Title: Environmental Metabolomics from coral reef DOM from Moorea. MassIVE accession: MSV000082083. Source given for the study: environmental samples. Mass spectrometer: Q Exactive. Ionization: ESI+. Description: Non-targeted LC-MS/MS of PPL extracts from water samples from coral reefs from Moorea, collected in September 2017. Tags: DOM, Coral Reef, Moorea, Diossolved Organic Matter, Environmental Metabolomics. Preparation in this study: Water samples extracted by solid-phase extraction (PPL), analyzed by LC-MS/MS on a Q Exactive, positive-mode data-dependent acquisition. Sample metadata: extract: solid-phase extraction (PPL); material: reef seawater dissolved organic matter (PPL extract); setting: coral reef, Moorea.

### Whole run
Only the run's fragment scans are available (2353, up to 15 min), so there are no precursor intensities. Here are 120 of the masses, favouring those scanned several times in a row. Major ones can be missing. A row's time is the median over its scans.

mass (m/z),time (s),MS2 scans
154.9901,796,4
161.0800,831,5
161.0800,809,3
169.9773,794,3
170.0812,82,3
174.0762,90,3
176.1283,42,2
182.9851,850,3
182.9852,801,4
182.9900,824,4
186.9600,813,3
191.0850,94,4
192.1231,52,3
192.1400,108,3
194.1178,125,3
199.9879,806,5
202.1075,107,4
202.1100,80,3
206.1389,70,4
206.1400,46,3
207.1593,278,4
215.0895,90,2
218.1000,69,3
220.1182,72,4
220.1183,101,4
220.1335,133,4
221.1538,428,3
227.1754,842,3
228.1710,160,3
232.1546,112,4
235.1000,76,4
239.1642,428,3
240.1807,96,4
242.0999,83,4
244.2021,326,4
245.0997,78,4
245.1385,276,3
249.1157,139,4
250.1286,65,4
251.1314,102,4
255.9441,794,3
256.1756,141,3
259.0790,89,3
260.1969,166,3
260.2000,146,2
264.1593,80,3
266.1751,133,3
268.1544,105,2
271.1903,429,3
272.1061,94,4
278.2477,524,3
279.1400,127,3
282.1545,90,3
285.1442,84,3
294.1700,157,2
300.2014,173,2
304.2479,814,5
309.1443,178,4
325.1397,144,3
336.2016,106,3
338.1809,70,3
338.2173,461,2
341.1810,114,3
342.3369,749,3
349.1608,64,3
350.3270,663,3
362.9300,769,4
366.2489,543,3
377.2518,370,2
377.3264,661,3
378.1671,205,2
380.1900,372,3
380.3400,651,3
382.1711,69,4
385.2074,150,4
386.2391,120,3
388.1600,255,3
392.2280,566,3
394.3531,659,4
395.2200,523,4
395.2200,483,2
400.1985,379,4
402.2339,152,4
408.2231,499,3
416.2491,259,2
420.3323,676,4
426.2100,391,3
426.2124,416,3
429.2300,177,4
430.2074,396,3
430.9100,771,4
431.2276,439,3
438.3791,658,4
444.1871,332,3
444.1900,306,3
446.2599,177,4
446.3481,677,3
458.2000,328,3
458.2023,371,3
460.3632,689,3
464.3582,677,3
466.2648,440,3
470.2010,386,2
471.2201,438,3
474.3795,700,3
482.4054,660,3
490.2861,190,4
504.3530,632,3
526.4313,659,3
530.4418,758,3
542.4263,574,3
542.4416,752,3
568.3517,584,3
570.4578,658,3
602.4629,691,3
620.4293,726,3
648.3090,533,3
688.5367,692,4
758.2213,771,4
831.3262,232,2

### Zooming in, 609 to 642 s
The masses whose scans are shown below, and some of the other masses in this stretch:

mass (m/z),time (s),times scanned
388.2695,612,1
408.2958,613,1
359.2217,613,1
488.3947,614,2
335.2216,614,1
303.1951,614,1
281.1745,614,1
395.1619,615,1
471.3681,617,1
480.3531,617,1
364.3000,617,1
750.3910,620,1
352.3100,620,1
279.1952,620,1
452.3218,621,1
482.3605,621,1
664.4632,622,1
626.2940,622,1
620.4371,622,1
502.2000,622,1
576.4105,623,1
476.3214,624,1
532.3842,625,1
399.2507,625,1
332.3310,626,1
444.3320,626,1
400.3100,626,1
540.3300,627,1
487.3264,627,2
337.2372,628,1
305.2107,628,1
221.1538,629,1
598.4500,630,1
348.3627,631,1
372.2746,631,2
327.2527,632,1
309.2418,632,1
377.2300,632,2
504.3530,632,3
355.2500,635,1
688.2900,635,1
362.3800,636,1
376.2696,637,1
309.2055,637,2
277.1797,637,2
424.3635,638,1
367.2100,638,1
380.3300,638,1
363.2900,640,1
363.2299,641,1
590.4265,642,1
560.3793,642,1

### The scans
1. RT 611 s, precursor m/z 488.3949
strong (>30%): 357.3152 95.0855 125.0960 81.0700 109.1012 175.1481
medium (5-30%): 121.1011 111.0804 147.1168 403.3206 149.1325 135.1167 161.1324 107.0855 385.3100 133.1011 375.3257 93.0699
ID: Ion formula C27H54NO6+; adduct and structure open. Estimated probability 0.99.
Assigned peaks: 81.0700 = C6H9+ | 93.0699 = C7H9+ | 95.0855 = C7H11+ | 107.0855 = C8H11+ | 109.1012 = C8H13+ | 111.0804 = C7H11O+ | 121.1011 = C9H13+ | 125.0960 = C8H13O+ | 133.1011 = C10H13+ | 135.1167 = C10H15+ | 147.1168 = C11H15+ | 149.1325 = C11H17+ | 161.1324 = C12H17+ | 175.1481 = C13H19+ | 357.3152 = C25H41O+ | 375.3257 = C25H43O2+ | 385.3100 = C26H41O2+ | 403.3206 = C26H43O3+

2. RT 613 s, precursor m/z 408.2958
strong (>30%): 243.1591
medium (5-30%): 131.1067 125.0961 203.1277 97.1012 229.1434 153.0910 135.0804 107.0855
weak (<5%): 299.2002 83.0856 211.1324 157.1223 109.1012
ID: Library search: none. Tentative formulas, best first: C20H42NO7+ 0.18. Fragments with one fitting formula: 153.0910 C9H13O2+, 135.0804 C9H11O+, 131.1067 C7H15O2+, 125.0961 C8H13O+, 107.0855 C8H11+, 97.1012 C7H13+.

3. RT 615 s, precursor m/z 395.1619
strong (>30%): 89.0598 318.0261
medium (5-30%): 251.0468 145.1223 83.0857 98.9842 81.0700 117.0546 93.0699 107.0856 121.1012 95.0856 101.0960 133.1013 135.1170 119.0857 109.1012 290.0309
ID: Likely formula C20H27O6P ([M+H]+, ion C20H28O6P+). This scan alone may not settle the call. Estimated probability 0.88.
Structure candidates for C20H27O6P [M+H]+, most likely first: CCCCOCCOCCOP(=O)(Oc1ccccc1)Oc1ccccc1 (in silico): 0.16 | something else: 0.84
Assigned peaks: 81.0700 = C6H9+ | 83.0857 = C6H11+ | 89.0598 = C4H9O2+ | 93.0699 = C7H9+ | 95.0856 = C7H11+ | 98.9842 = H4O4P+ | 101.0960 = C6H13O+ | 107.0856 = C8H11+ | 109.1012 = C8H13+ | 117.0546 = C5H9O3+ | 119.0857 = C9H11+ | 121.1012 = C9H13+ | 133.1013 = C10H13+ | 135.1170 = C10H15+ | 145.1223 = C8H17O2+ | 251.0468 = C12H12O4P+ (loss of C8H16O2)

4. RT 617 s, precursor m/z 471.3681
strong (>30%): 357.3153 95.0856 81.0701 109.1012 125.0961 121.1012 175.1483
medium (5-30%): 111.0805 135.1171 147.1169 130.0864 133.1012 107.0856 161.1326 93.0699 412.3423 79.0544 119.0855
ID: Likely formula C27H50O6 ([M+H]+, ion C27H51O6+). Estimated probability 0.86.
Assigned peaks: 79.0544 = C6H7+ | 81.0701 = C6H9+ | 93.0699 = C7H9+ | 95.0856 = C7H11+ | 107.0856 = C8H11+ | 109.1012 = C8H13+ | 111.0805 = C7H11O+ | 119.0855 = C9H11+ | 121.1012 = C9H13+ | 125.0961 = C8H13O+ | 133.1012 = C10H13+ | 135.1171 = C10H15+ | 147.1169 = C11H15+ | 161.1326 = C12H17+ | 175.1483 = C13H19+ | 357.3153 = C25H41O+

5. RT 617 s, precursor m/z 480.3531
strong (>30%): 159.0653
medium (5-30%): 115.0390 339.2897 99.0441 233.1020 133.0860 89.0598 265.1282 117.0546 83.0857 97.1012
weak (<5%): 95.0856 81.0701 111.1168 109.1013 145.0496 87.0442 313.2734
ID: Tentative composition C24H50NO8+. Estimated probability 0.78.
Assigned peaks: 81.0701 = C6H9+ | 83.0857 = C6H11+ | 89.0598 = C4H9O2+ | 95.0856 = C7H11+ | 97.1012 = C7H13+ | 99.0441 = C5H7O2+ | 115.0390 = C5H7O3+ | 117.0546 = C5H9O3+ | 133.0860 = C6H13O3+ | 159.0653 = C7H11O4+ | 233.1020 = C10H17O6+ | 265.1282 = C11H21O7+ | 339.2897 = C21H39O3+

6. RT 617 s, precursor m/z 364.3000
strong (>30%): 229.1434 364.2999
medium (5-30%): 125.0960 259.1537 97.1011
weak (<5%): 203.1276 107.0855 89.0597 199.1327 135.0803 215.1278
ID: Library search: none. Formula: undetermined. Fragments with one fitting formula: 125.0960 C8H13O+, 97.1011 C7H13+.

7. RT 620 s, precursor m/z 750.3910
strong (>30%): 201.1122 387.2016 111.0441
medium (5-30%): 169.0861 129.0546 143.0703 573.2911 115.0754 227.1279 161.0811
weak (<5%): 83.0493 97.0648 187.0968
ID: Likely formula C35H56O16 ([M+NH4]+, ion C35H60NO16+). Estimated probability 0.88. Likely class: Carboxylic acids and derivatives.
Assigned peaks: 83.0493 = C5H7O+ | 111.0441 = C6H7O2+ | 115.0754 = C6H11O2+ | 129.0546 = C6H9O3+ | 143.0703 = C7H11O3+ | 161.0811 = C7H13O4+ | 169.0861 = C9H13O3+ | 201.1122 = C10H17O4+ | 227.1279 = C12H19O4+ | 387.2016 = C19H31O8+ | 573.2911 = C28H45O12+ (loss of C7H15NO4)

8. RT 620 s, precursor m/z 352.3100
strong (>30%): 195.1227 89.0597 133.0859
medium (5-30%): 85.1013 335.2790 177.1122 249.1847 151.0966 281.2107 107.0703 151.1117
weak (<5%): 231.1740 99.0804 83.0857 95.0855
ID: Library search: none. Formula: undetermined. Fragments with one fitting formula: 151.1117 C10H15O+, 151.0966 C6H15O4+, 133.0859 C6H13O3+, 107.0703 C4H11O3+, 89.0597 C4H9O2+, 85.1013 C6H13+. Often a marker: 133.0859 (polyethylene glycol unit), 89.0597 (polyethylene glycol unit); isomers are possible.

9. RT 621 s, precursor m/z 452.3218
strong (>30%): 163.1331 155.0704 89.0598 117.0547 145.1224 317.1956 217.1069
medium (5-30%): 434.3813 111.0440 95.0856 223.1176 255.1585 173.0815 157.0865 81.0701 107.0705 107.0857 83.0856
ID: Likely Bis[2-(2-butoxyethoxy)ethyl] hexandioate, CCCCOCCOCCOC(=O)CCCCC(=O)OCCOCCOCCCC or a close isomer (C22H42O8, [M+NH4]+). Estimated probability 0.77.
Structure candidates for C22H42O8 [M+NH4]+, most likely first: Bis[2-(2-butoxyethoxy)ethyl] hexandioate, CCCCOCCOCCOC(=O)CCCCC(=O)OCCOCCOCCCC: 0.16 | something else: 0.84
Assigned peaks: 81.0701 = C6H9+ | 83.0856 = C6H11+ | 89.0598 = C4H9O2+ | 95.0856 = C7H11+ | 107.0705 = C4H11O3+ | 107.0857 = C8H11+ | 111.0440 = C6H7O2+ | 117.0547 = C5H9O3+ | 145.1224 = C8H17O2+ | 155.0704 = C8H11O3+ | 157.0865 = C8H13O3+ | 163.1331 = C8H19O3+ | 173.0815 = C8H13O4+ | 217.1069 = C10H17O5+ | 223.1176 = C9H19O6+

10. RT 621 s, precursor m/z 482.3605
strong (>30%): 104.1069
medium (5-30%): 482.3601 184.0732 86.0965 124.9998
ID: Probably LPC O-16:0, C24H52NO6P, as [M+H]+. Estimated probability 0.84.
Assigned peaks: 86.0965 = C5H12N+ | 104.1069 = C5H14NO+ | 124.9998 = C2H6O4P+ | 184.0732 = C5H15NO4P+ | 482.3601 = C24H53NO6P+ (precursor)

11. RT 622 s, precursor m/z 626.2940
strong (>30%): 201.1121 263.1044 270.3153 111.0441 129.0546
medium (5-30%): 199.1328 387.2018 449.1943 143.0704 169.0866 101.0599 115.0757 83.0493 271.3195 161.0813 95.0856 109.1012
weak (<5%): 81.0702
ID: Tentative composition C28H49ClNO12+. Estimated probability 0.67.
Assigned peaks: 81.0702 = C6H9+ | 83.0493 = C5H7O+ | 95.0856 = C7H11+ | 101.0599 = C5H9O2+ | 109.1012 = C8H13+ | 111.0441 = C6H7O2+ | 115.0757 = C6H11O2+ | 129.0546 = C6H9O3+ | 143.0704 = C7H11O3+ | 161.0813 = C7H13O4+ | 169.0866 = C9H13O3+ | 199.1328 = C11H19O3+ | 201.1121 = C10H17O4+ | 263.1044 = C12H20ClO4+ | 270.3153 = C18H40N+ | 387.2018 = C19H31O8+ | 449.1943 = C21H34ClO8+ (loss of C7H15NO4)

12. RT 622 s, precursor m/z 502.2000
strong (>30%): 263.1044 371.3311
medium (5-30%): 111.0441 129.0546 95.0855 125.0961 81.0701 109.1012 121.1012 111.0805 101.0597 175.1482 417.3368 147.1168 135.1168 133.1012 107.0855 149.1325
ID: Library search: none. Formula: undetermined. Fragments with one fitting formula: 149.1325 C11H17+, 147.1168 C11H15+, 135.1168 C10H15+, 133.1012 C10H13+, 129.0546 C6H9O3+, 125.0961 C8H13O+, 121.1012 C9H13+, 111.0805 C7H11O+, 111.0441 C6H7O2+, 109.1012 C8H13+, 107.0855 C8H11+, 101.0597 C5H9O2+, 95.0855 C7H11+, 81.0701 C6H9+.

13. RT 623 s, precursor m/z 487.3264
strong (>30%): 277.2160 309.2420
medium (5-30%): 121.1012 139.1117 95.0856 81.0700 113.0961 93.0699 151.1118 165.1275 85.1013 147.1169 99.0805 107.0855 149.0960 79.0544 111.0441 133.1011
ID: Likely formula C26H46O8 ([M+H]+, ion C26H47O8+). This ion alone may not settle the call. Estimated probability 0.86.
Assigned peaks: 79.0544 = C6H7+ | 81.0700 = C6H9+ | 85.1013 = C6H13+ | 93.0699 = C7H9+ | 95.0856 = C7H11+ | 99.0805 = C6H11O+ | 107.0855 = C8H11+ | 111.0441 = C6H7O2+ | 113.0961 = C7H13O+ | 121.1012 = C9H13+ | 133.1011 = C10H13+ | 139.1117 = C9H15O+ | 147.1169 = C11H15+ | 149.0960 = C10H13O+ | 151.1118 = C10H15O+ | 165.1275 = C11H17O+ | 277.2160 = C18H29O2+ | 309.2420 = C19H33O3+ (loss of C7H14O5)

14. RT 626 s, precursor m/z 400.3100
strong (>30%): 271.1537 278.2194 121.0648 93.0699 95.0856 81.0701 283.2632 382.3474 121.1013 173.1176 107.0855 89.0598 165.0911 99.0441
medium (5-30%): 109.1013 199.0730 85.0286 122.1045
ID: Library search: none. Formula: undetermined. Fragments with one fitting formula: 173.1176 C9H17O3+, 165.0911 C10H13O2+, 121.1013 C9H13+, 121.0648 C8H9O+, 109.1013 C8H13+, 107.0855 C8H11+, 99.0441 C5H7O2+, 95.0856 C7H11+, 93.0699 C7H9+, 89.0598 C4H9O2+, 85.0286 C4H5O2+, 81.0701 C6H9+. Often a marker: 89.0598 (polyethylene glycol unit); isomers are possible.

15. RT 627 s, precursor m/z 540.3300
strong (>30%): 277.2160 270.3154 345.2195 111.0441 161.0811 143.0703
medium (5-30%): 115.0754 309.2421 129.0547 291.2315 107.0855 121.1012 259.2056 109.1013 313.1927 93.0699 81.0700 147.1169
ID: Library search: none. Tentative formulas, best first: C25H51NO9P+ 0.81; C30H47NNaO6+ 0.09. If right, neutral C25H50NO9P, [M+H]+. Assuming C25H51NO9P+: assigned product ions: 345.2195 C18H34O4P+, 309.2421 C19H33O3+, 291.2315 C19H31O2+, 277.2160 C18H29O2+, 270.3154 C18H40N+, 259.2056 C18H27O+, 161.0811 C7H13O4+, 147.1169 C11H15+, 143.0703 C7H11O3+, 129.0547 C6H9O3+, 121.1012 C9H13+, 115.0754 C6H11O2+, 111.0441 C6H7O2+, 109.1013 C8H13+, 107.0855 C8H11+, 93.0699 C7H9+, 81.0700 C6H9+.

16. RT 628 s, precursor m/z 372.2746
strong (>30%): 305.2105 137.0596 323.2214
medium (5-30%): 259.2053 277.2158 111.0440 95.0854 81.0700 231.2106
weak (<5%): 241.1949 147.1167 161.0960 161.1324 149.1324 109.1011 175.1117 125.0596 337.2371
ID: Ion formula C20H38NO5+; adduct and structure open. Estimated probability 0.99.
Assigned peaks: 81.0700 = C6H9+ | 95.0854 = C7H11+ | 111.0440 = C6H7O2+ | 137.0596 = C8H9O2+ | 147.1167 = C11H15+ | 149.1324 = C11H17+ | 161.0960 = C11H13O+ | 161.1324 = C12H17+ | 231.2106 = C17H27+ | 241.1949 = C18H25+ | 259.2053 = C18H27O+ | 277.2158 = C18H29O2+ | 305.2105 = C19H29O3+ | 323.2214 = C19H31O4+

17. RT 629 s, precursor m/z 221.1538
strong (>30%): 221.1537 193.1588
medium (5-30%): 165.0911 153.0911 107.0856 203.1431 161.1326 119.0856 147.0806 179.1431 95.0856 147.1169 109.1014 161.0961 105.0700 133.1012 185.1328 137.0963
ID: Ion formula C14H21O2+; adduct and structure open. Estimated probability 1.00.
Assigned peaks: 95.0856 = C7H11+ (loss of C7H10O2) | 105.0700 = C8H9+ (loss of C6H12O2) | 107.0856 = C8H11+ (loss of C6H10O2) | 109.1014 = C8H13+ (loss of C6H8O2) | 119.0856 = C9H11+ (loss of C5H10O2) | 133.1012 = C10H13+ (loss of C4H8O2) | 137.0963 = C9H13O+ (loss of C5H8O) | 147.0806 = C10H11O+ (loss of C4H10O) | 147.1169 = C11H15+ (loss of C3H6O2) | 153.0911 = C9H13O2+ (loss of C5H8) | 161.0961 = C11H13O+ (loss of C3H8O) | 161.1326 = C12H17+ (loss of C2H4O2) | 165.0911 = C10H13O2+ (loss of C4H8) | 179.1431 = C12H19O+ (loss of C2H2O) | 185.1328 = C14H17+ (loss of 2 H2O) | 193.1588 = C13H21O+ (loss of CO) | 203.1431 = C14H19O+ (loss of H2O) | 221.1537 = C14H21O2+ (precursor)

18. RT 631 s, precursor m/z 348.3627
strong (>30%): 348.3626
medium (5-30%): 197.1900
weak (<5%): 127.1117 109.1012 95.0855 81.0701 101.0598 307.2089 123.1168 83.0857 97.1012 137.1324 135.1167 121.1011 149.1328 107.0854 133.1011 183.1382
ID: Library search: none. Formula: undetermined. Fragments with one fitting formula: 137.1324 C10H17+, 127.1117 C8H15O+, 123.1168 C9H15+, 109.1012 C8H13+, 101.0598 C5H9O2+, 97.1012 C7H13+, 95.0855 C7H11+, 83.0857 C6H11+, 81.0701 C6H9+.

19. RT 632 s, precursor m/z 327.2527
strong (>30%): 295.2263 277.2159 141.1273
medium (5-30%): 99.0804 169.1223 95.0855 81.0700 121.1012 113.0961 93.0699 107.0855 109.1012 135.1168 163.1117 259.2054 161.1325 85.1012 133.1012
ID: Likely formula C19H34O4 ([M+H]+, ion C19H35O4+). Estimated probability 0.96. Likely class: Fatty Acyls.
Structure candidates for C19H34O4 [M+H]+, most likely first: methyl 9,12-dioxooctadecanoate, CCCCCCC(=O)CCC(=O)CCCCCCCC(=O)OC: 0.22 | methyl 8,11-dioxooctadecanoate, CCCCCCCC(=O)CCC(=O)CCCCCCC(=O)OC: 0.03 | something else: 0.75
Assigned peaks: 81.0700 = C6H9+ | 85.1012 = C6H13+ | 93.0699 = C7H9+ | 95.0855 = C7H11+ | 99.0804 = C6H11O+ | 107.0855 = C8H11+ | 109.1012 = C8H13+ | 113.0961 = C7H13O+ | 121.1012 = C9H13+ | 133.1012 = C10H13+ | 135.1168 = C10H15+ (loss of C9H20O4) | 141.1273 = C9H17O+ (loss of C10H18O3) | 161.1325 = C12H17+ | 163.1117 = C11H15O+ | 169.1223 = C10H17O2+ (loss of C9H18O2) | 259.2054 = C18H27O+ | 277.2159 = C18H29O2+ | 295.2263 = C18H31O3+ (loss of CH4O)

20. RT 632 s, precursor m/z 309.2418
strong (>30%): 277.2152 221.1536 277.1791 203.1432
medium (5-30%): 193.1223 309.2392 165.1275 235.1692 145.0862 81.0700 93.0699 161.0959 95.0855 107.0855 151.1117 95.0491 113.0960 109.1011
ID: Tentative composition C19H33O3+. Estimated probability 0.51.
Assigned peaks: 81.0700 = C6H9+ | 93.0699 = C7H9+ | 95.0491 = C6H7O+ | 95.0855 = C7H11+ | 107.0855 = C8H11+ | 109.1011 = C8H13+ | 113.0960 = C7H13O+ (loss of C12H20O2) | 145.0862 = C7H13O3+ (loss of C12H20) | 151.1117 = C10H15O+ (loss of C9H18O2) | 161.0959 = C11H13O+ | 165.1275 = C11H17O+ (loss of C8H16O2) | 193.1223 = C12H17O2+ (loss of C7H16O) | 221.1536 = C14H21O2+ (loss of C5H12O) | 235.1692 = C15H23O2+ (loss of C4H10O) | 309.2392 = C19H33O3+ (precursor)

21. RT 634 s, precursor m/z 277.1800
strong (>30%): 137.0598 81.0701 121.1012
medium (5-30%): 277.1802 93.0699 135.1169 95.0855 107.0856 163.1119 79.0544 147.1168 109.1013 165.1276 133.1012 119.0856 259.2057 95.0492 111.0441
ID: Ion formula C17H25O3+; adduct and structure open. Estimated probability 0.99.
Assigned peaks: 79.0544 = C6H7+ (loss of C11H18O3) | 81.0701 = C6H9+ (loss of C11H16O3) | 93.0699 = C7H9+ (loss of C10H16O3) | 95.0492 = C6H7O+ (loss of C11H18O2) | 95.0855 = C7H11+ (loss of C10H14O3) | 107.0856 = C8H11+ (loss of C9H14O3) | 109.1013 = C8H13+ (loss of C9H12O3) | 111.0441 = C6H7O2+ (loss of C11H18O) | 119.0856 = C9H11+ (loss of C8H14O3) | 121.1012 = C9H13+ (loss of C8H12O3) | 133.1012 = C10H13+ (loss of C7H12O3) | 135.1169 = C10H15+ (loss of C7H10O3) | 137.0598 = C8H9O2+ (loss of C9H16O) | 147.1168 = C11H15+ (loss of C6H10O3) | 163.1119 = C11H15O+ (loss of C6H10O2) | 165.1276 = C11H17O+ (loss of C6H8O2) | 277.1802 = C17H25O3+ (precursor)

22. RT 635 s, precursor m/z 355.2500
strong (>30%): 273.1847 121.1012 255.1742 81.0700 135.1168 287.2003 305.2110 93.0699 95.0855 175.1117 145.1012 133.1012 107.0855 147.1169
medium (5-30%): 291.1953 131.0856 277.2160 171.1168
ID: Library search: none. Tentative formulas, best first: C19H36N2O2P+ 0.09. Fragments with one fitting formula: 147.1169 C11H15+, 145.1012 C11H13+, 135.1168 C10H15+, 133.1012 C10H13+, 131.0856 C10H11+, 121.1012 C9H13+, 107.0855 C8H11+, 95.0855 C7H11+, 93.0699 C7H9+, 81.0700 C6H9+.

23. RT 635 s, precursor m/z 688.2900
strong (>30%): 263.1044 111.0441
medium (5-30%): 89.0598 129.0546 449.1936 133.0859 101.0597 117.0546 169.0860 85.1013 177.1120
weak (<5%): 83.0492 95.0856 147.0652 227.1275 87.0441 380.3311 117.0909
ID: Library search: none. Formula: undetermined. Fragments with one fitting formula: 169.0860 C9H13O3+, 133.0859 C6H13O3+, 129.0546 C6H9O3+, 117.0546 C5H9O3+, 111.0441 C6H7O2+, 101.0597 C5H9O2+, 89.0598 C4H9O2+, 85.1013 C6H13+. Often a marker: 133.0859 (polyethylene glycol unit), 89.0598 (polyethylene glycol unit); isomers are possible.

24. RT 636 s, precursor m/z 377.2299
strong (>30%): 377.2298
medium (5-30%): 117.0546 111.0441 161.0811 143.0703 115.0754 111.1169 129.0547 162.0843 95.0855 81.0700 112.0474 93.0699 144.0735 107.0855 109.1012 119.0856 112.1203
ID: Likely formula C20H34O5 ([M+Na]+, ion C20H34NaO5+). Estimated probability 0.89.
Assigned peaks: 81.0700 = C6H9+ | 93.0699 = C7H9+ | 95.0855 = C7H11+ | 107.0855 = C8H11+ | 109.1012 = C8H13+ | 111.0441 = C6H7O2+ | 111.1169 = C8H15+ | 115.0754 = C6H11O2+ | 117.0546 = C5H9O3+ | 119.0856 = C9H11+ | 129.0547 = C6H9O3+ | 143.0703 = C7H11O3+ | 161.0811 = C7H13O4+ | 377.2298 = C20H34NaO5+ (precursor)

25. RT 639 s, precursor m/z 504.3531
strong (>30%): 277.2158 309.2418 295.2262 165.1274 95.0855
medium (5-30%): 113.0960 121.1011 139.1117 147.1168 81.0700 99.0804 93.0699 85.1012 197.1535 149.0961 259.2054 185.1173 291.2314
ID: Likely formula C26H46O8 ([M+NH4]+, ion C26H50NO8+). Estimated probability 0.88.
Assigned peaks: 81.0700 = C6H9+ | 85.1012 = C6H13+ | 93.0699 = C7H9+ | 95.0855 = C7H11+ | 99.0804 = C6H11O+ | 113.0960 = C7H13O+ | 121.1011 = C9H13+ | 139.1117 = C9H15O+ | 147.1168 = C11H15+ | 149.0961 = C10H13O+ | 165.1274 = C11H17O+ | 185.1173 = C10H17O3+ | 197.1535 = C12H21O2+ | 259.2054 = C18H27O+ | 277.2158 = C18H29O2+ | 295.2262 = C18H31O3+ | 309.2418 = C19H33O3+ (loss of C7H17NO5)

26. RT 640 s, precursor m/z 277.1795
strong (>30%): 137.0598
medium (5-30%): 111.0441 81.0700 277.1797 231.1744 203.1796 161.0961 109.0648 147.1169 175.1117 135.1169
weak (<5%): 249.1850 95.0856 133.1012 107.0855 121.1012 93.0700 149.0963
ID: Ion formula C17H25O3+; adduct and structure open. Estimated probability 1.00.
Assigned peaks: 81.0700 = C6H9+ (loss of C11H16O3) | 95.0856 = C7H11+ (loss of C10H14O3) | 107.0855 = C8H11+ (loss of C9H14O3) | 109.0648 = C7H9O+ (loss of C10H16O2) | 111.0441 = C6H7O2+ (loss of C11H18O) | 121.1012 = C9H13+ (loss of C8H12O3) | 133.1012 = C10H13+ (loss of C7H12O3) | 135.1169 = C10H15+ (loss of C7H10O3) | 137.0598 = C8H9O2+ (loss of C9H16O) | 147.1169 = C11H15+ (loss of C6H10O3) | 161.0961 = C11H13O+ (loss of C6H12O2) | 175.1117 = C12H15O+ (loss of C5H10O2) | 203.1796 = C15H23+ (loss of C2H2O3) | 231.1744 = C16H23O+ (loss of CH2O2) | 249.1850 = C16H25O2+ (loss of CO) | 277.1797 = C17H25O3+ (precursor)

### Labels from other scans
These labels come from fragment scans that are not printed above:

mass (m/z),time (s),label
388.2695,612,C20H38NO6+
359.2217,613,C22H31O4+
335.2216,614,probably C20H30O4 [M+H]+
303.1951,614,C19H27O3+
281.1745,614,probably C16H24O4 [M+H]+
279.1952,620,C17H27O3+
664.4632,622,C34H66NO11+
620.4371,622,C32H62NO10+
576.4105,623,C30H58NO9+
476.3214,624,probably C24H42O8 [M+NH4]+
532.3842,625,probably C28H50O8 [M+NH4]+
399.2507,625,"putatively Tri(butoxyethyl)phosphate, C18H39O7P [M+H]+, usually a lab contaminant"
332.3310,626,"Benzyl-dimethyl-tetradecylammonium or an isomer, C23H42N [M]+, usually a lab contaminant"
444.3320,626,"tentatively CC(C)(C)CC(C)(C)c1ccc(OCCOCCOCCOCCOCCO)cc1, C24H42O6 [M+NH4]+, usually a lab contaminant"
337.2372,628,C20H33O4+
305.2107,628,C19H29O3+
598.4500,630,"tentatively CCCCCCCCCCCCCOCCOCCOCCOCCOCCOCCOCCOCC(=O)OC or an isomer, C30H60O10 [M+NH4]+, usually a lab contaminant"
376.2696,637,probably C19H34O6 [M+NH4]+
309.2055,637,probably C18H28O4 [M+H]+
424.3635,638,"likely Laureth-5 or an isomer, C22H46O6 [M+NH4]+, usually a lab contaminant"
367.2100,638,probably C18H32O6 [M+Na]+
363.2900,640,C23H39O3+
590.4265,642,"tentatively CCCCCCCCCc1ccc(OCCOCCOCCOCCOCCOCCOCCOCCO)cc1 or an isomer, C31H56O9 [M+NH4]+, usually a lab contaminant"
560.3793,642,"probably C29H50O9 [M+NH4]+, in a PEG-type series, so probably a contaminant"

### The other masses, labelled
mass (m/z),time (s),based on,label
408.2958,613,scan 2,no label
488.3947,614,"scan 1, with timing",probably [M+NH4]+ of the molecule that gives 471.3681 (C27H50O6)
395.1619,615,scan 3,probably C20H27O6P [M+H]+
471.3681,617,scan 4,probably C27H50O6 [M+H]+
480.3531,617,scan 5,tentatively C24H50NO8+
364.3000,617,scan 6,no label
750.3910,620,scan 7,probably C35H56O16 [M+NH4]+
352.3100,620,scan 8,no label
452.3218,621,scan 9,"likely Bis[2-(2-butoxyethoxy)ethyl] hexandioate or an isomer, C22H42O8 [M+NH4]+, usually a lab contaminant"
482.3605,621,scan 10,"likely LPC O-16:0, C24H52NO6P [M+H]+"
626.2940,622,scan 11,tentatively C28H49ClNO12+
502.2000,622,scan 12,no label
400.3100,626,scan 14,no label
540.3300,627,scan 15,no label
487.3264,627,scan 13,probably C26H46O8 [M+H]+
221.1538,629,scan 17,C14H21O2+
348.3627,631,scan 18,no label
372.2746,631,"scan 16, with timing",probably [M+NH4]+ of the molecule that gives 377.2300 (C20H34O5)
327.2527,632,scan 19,probably C19H34O4 [M+H]+
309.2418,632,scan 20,tentatively C19H33O3+
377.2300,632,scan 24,probably C20H34O5 [M+Na]+
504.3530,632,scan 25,probably C26H46O8 [M+NH4]+
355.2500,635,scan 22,no label
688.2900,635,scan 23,no label
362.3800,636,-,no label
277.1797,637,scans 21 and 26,C17H25O3+
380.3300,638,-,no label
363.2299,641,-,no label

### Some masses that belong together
- At 617 s, 2 masses probably come from one molecule, C27H50O6: 471.3681 [M+H]+ and 488.3947 [M+NH4]+.
- At 632 s, 2 masses probably come from one molecule, C20H34O5: 377.2300 [M+Na]+ and 372.2746 [M+NH4]+.